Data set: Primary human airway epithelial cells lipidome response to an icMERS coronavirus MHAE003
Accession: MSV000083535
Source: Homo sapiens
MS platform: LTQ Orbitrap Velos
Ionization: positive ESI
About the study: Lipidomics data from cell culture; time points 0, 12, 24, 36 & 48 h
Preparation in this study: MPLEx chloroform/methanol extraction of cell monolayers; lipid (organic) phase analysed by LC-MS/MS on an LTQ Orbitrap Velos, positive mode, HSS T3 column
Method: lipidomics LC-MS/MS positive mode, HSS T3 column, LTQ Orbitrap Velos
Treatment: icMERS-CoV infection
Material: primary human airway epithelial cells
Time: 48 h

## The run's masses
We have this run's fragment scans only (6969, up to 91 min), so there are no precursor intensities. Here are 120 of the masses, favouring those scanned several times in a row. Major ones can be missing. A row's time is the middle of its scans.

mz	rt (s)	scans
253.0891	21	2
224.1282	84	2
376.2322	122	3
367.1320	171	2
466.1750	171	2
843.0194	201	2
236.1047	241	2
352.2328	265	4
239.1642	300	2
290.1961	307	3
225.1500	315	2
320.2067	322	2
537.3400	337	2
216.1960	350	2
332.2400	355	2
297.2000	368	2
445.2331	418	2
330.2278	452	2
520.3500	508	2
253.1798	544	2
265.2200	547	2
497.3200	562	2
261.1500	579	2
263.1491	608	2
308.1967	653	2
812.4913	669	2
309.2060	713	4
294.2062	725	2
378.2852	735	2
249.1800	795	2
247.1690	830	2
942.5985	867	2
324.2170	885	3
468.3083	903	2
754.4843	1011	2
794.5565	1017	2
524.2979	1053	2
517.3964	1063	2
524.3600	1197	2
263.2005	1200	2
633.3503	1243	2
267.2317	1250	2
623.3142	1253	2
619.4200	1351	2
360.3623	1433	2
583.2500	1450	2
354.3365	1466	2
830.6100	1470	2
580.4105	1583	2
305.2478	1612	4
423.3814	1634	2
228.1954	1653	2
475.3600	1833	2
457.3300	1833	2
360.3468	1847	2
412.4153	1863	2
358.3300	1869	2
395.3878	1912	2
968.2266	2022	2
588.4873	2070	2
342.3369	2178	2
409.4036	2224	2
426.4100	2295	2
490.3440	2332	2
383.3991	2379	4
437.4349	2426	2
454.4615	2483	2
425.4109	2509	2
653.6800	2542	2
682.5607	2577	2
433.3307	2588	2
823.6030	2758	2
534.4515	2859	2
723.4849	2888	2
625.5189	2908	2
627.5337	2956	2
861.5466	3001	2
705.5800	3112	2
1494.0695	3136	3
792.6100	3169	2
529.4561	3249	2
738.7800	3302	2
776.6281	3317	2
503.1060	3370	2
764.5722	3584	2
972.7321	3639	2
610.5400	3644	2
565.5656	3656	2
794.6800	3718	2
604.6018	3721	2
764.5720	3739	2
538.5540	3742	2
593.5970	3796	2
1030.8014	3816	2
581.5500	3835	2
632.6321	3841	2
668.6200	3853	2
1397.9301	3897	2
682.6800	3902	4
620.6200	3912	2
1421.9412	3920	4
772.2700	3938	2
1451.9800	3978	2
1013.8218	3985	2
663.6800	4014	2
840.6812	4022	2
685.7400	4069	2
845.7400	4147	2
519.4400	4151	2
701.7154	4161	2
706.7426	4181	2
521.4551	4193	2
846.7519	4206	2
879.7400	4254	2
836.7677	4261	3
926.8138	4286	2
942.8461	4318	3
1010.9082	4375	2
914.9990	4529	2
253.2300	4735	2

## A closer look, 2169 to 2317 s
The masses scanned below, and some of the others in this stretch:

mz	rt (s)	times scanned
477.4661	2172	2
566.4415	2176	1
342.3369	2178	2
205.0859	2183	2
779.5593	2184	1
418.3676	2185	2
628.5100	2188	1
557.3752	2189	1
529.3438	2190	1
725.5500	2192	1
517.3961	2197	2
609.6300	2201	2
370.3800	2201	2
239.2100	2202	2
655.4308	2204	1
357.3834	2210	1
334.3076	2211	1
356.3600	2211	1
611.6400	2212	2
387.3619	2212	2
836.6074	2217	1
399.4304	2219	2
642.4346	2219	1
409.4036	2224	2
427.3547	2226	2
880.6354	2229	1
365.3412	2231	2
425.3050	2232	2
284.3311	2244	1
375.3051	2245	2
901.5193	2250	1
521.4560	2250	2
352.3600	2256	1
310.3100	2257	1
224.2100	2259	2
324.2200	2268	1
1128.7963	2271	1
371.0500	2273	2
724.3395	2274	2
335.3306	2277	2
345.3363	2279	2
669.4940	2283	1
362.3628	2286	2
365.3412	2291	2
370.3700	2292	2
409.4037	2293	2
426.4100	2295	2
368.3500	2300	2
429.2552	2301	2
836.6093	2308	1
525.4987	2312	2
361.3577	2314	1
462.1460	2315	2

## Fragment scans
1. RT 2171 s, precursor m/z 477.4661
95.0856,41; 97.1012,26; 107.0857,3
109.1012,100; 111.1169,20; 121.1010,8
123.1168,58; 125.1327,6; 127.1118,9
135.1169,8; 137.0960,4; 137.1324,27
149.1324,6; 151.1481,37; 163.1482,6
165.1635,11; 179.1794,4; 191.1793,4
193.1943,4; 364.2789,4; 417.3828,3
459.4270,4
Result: Best ion formula, uncertain: C32H61O2+.
Peak assignments: m/z 95.0856 C7H11+ | m/z 97.1012 C7H13+ | m/z 109.1012 C8H13+ | m/z 111.1169 C8H15+ | m/z 121.1010 C9H13+ | m/z 123.1168 C9H15+ | m/z 125.1327 C9H17+ | m/z 127.1118 C8H15O+ | m/z 135.1169 C10H15+ | m/z 137.1324 C10H17+ | m/z 149.1324 C11H17+ | m/z 151.1481 C11H19+ | m/z 163.1482 C12H19+ | m/z 165.1635 C12H21+

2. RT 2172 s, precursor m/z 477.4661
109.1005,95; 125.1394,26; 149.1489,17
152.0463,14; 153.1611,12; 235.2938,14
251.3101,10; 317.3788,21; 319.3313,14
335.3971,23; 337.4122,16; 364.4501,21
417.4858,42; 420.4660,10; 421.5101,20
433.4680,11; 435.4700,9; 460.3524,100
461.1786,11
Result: Best ion formula, uncertain: C32H61O2+. A better scan would help confirm this. Much of the strong signal is not assigned to this ion.

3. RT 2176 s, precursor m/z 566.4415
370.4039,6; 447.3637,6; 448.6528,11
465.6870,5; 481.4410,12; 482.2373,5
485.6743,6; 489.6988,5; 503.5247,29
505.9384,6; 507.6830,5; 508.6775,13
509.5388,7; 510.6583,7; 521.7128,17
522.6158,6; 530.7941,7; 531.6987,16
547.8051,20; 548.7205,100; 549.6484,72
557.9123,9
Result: Best ion formula, uncertain: C33H60NO6+. A better scan would help confirm this. Much of the strong signal is not assigned to this ion.

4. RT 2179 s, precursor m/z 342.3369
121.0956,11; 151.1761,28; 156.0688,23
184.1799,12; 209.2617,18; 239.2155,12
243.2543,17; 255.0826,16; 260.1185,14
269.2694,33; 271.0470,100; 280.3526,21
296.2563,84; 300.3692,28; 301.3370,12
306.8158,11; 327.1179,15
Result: The ion is C21H44NO2+. A better scan would help confirm this. Much of the strong signal is not assigned to this ion.

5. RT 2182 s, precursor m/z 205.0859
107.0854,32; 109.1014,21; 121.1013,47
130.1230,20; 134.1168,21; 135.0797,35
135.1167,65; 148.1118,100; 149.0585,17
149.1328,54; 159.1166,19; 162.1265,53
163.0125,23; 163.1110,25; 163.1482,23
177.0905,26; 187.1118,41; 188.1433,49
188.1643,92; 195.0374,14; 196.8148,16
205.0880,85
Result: The ion is C12H13O3+. A better scan would help confirm this.

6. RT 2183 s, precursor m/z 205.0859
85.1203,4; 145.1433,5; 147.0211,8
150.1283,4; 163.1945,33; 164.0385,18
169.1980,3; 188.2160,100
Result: The ion is C12H13O3+. A better scan would help confirm this. Much of the strong signal is not assigned to this ion.

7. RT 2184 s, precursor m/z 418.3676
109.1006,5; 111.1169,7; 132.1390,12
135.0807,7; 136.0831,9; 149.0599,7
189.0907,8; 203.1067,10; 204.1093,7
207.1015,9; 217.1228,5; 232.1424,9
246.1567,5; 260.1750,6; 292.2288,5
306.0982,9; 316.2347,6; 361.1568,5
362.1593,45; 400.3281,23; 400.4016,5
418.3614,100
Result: Fragments with one fitting formula: 135.0807 C9H11O+, 132.1390 C7H18NO+, 111.1169 C8H15+, 109.1006 C8H13+.

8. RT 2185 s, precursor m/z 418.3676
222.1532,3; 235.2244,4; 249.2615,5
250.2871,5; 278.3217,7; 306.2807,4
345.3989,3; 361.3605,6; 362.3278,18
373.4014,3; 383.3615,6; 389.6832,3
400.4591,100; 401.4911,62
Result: Best ion formula, uncertain: C27H48NO2+. Much of the strong signal is not assigned to this ion.

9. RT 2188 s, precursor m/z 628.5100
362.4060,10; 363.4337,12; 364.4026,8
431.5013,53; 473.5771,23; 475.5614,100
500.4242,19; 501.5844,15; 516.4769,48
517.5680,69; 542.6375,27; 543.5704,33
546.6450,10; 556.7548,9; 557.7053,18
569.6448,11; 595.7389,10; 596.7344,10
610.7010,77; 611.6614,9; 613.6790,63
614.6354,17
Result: Likely inorganic or metal-containing ion.

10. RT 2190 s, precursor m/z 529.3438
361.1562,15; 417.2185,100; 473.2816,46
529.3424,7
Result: Best ion formula, uncertain: C32H50O4P+.
Peak assignments: m/z 361.1562 C20H26O4P+ | m/z 417.2185 C24H34O4P+ | m/z 473.2816 C28H42O4P+ | m/z 529.3424 C32H50O4P+ precursor

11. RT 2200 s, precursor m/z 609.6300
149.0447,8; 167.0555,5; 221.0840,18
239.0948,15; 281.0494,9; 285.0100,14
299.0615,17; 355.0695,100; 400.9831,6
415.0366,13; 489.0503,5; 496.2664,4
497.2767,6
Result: Likely siloxane background ion.

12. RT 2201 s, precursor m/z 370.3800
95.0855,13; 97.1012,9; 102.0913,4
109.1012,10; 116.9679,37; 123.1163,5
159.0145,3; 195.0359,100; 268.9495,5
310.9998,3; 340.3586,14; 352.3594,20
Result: Fragments with one fitting formula: 123.1163 C9H15+, 109.1012 C8H13+, 97.1012 C7H13+, 95.0855 C7H11+.

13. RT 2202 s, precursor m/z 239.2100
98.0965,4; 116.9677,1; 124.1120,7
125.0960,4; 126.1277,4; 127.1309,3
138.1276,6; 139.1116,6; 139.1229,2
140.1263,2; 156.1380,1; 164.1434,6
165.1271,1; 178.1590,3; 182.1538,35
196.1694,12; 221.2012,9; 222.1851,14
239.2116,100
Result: Ion C14H27N2O+, likely [M+H]+ of C14H26N2O; structure open.
Peak assignments: m/z 98.0965 C6H12N+ | m/z 124.1120 C8H14N+ | m/z 125.0960 C8H13O+ | m/z 126.1277 C8H16N+ | m/z 138.1276 C9H16N+ | m/z 139.1116 C9H15O+ | m/z 139.1229 C8H15N2+ | m/z 164.1434 C11H18N+ | m/z 178.1590 C12H20N+ | m/z 182.1538 C11H20NO+ | m/z 196.1694 C12H22NO+ | m/z 221.2012 C14H25N2+ | m/z 222.1851 C14H24NO+ | m/z 239.2116 C14H27N2O+ precursor

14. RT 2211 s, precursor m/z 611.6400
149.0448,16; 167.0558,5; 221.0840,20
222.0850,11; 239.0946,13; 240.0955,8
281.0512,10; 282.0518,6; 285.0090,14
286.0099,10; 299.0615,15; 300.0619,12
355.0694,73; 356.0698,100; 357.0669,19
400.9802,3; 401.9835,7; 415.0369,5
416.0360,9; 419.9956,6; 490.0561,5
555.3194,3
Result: Likely siloxane background ion.

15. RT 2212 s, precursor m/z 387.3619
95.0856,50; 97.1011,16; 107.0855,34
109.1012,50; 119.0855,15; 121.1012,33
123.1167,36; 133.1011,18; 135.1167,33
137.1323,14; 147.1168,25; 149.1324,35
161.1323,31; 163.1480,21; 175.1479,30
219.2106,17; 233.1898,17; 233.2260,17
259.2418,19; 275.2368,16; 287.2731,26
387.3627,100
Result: The ion is C27H47O+. Class: Steroids and steroid derivatives.
Peak assignments: m/z 95.0856 C7H11+ | m/z 97.1011 C7H13+ | m/z 107.0855 C8H11+ | m/z 109.1012 C8H13+ | m/z 119.0855 C9H11+ | m/z 121.1012 C9H13+ | m/z 123.1167 C9H15+ | m/z 133.1011 C10H13+ | m/z 135.1167 C10H15+ | m/z 137.1323 C10H17+ | m/z 147.1168 C11H15+ | m/z 149.1324 C11H17+ | m/z 161.1323 C12H17+ | m/z 163.1480 C12H19+ | m/z 175.1479 C13H19+ | m/z 219.2106 C16H27+ | m/z 233.1898 C16H25O+ | m/z 233.2260 C17H29+ | m/z 259.2418 C19H31+ | m/z 275.2368 C19H31O+ | m/z 287.2731 C21H35+ | m/z 387.3627 C27H47O+ precursor

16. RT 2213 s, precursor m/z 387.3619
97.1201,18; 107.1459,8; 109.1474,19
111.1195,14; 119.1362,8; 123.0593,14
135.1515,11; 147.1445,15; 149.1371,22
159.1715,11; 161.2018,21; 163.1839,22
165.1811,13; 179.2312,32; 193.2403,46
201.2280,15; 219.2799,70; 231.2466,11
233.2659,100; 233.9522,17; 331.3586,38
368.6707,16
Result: The ion is C27H47O+. A better scan would help confirm this. Much of the strong signal is not assigned to this ion.

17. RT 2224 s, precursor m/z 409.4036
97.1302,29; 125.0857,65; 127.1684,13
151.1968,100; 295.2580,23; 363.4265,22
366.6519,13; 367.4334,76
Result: The ion is C27H53O2+. A better scan would help confirm this. Much of the strong signal is not assigned to this ion.

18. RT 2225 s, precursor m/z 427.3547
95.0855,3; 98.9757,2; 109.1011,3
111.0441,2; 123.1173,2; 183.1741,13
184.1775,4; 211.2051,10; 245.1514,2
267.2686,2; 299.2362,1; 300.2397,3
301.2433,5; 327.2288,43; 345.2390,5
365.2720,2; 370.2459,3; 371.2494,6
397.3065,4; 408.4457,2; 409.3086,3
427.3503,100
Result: Fragments with one fitting formula: 123.1173 C9H15+, 109.1011 C8H13+, 95.0855 C7H11+.

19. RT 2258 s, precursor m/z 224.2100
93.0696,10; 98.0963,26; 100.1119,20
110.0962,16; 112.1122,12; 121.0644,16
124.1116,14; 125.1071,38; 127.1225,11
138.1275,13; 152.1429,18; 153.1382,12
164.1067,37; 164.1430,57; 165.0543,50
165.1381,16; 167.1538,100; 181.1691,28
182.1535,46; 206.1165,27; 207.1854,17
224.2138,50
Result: Fragments with one fitting formula: 167.1538 C10H19N2+, 165.1381 C10H17N2+, 164.1430 C11H18N+, 153.1382 C9H17N2+, 152.1429 C10H18N+, 138.1275 C9H16N+, 127.1225 C7H15N2+, 125.1071 C7H13N2+, 124.1116 C8H14N+, 110.0962 C7H12N+, 100.1119 C6H14N+, 98.0963 C6H12N+, 93.0696 C7H9+.

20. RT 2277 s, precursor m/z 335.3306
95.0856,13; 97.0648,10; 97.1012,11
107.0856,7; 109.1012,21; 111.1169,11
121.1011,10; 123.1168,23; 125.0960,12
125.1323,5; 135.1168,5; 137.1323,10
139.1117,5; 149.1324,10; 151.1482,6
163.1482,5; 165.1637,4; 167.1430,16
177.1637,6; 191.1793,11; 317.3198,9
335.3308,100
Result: The ion is C23H43O+.
Peak assignments: m/z 95.0856 C7H11+ | m/z 97.0648 C6H9O+ | m/z 97.1012 C7H13+ | m/z 107.0856 C8H11+ | m/z 109.1012 C8H13+ | m/z 111.1169 C8H15+ | m/z 121.1011 C9H13+ | m/z 123.1168 C9H15+ | m/z 125.0960 C8H13O+ | m/z 125.1323 C9H17+ | m/z 135.1168 C10H15+ | m/z 137.1323 C10H17+ | m/z 139.1117 C9H15O+ | m/z 149.1324 C11H17+ | m/z 151.1482 C11H19+ | m/z 163.1482 C12H19+ | m/z 165.1637 C12H21+ | m/z 167.1430 C11H19O+ | m/z 177.1637 C13H21+ | m/z 191.1793 C14H23+ | m/z 317.3198 C23H41+ | m/z 335.3308 C23H43O+ precursor

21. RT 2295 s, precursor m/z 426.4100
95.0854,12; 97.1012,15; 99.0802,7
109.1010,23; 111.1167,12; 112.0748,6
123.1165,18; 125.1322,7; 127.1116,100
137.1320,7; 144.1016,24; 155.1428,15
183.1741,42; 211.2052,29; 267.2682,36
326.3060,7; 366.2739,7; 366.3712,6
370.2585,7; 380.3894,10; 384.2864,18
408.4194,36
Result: Fragments with one fitting formula: 137.1320 C10H17+, 125.1322 C9H17+, 123.1165 C9H15+, 111.1167 C8H15+, 109.1010 C8H13+, 97.1012 C7H13+, 95.0854 C7H11+.

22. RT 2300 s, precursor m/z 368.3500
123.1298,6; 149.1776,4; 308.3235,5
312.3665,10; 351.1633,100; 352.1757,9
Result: The ion is C23H46NO2+. A better scan would help confirm this. Much of the strong signal is not assigned to this ion.

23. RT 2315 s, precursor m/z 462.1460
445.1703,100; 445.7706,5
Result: Best ion formula, uncertain: C22H30ClNNaO4S+. A better scan would help confirm this. Much of the strong signal is not assigned to this ion.

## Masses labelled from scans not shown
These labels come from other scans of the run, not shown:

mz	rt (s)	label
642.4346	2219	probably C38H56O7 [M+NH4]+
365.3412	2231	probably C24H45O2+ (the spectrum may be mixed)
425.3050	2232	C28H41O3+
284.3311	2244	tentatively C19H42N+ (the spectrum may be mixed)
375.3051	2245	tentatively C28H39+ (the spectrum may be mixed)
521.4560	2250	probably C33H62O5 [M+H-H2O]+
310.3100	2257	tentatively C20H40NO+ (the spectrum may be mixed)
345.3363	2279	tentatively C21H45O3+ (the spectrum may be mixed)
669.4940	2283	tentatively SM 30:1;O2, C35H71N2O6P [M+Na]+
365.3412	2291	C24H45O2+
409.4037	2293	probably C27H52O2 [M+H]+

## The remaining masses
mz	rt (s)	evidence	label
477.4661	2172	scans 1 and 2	tentatively C32H61O2+
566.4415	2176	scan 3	tentatively C33H60NO6+ (the spectrum may be mixed)
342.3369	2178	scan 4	probably C21H44NO2+ (the spectrum may be mixed)
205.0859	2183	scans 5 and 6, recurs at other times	probably C12H13O3+ (perhaps background, or a peak's tail)
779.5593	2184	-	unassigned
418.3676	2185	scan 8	tentatively C27H48NO2+ (the spectrum may be mixed)
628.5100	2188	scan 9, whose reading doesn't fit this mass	unassigned
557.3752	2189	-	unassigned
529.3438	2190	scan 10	tentatively C32H50O4P+
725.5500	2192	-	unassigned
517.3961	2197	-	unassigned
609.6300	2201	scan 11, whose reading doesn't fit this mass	unassigned
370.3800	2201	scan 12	unassigned
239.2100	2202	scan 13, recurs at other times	probably C14H26N2O [M+H]+ (perhaps background, or a peak's tail)
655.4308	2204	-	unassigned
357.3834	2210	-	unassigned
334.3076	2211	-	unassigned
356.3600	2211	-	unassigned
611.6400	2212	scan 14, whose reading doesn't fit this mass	unassigned
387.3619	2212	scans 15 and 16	C27H47O+
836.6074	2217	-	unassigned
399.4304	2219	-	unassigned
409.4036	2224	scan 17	probably C27H53O2+ (the spectrum may be mixed)
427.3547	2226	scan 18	unassigned
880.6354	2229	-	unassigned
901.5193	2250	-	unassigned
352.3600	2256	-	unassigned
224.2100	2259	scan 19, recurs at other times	unassigned (perhaps background, or a peak's tail)
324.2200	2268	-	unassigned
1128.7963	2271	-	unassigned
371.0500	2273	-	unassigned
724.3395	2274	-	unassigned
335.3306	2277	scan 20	C23H43O+
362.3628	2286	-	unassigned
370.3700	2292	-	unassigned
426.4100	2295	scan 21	unassigned
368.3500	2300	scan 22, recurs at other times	probably C23H46NO2+ (the spectrum may be mixed) (perhaps background, or a peak's tail)
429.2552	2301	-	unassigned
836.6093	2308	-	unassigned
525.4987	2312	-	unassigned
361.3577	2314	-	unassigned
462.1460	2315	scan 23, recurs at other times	tentatively C22H30ClNNaO4S+ (the spectrum may be mixed) (perhaps background, or a peak's tail)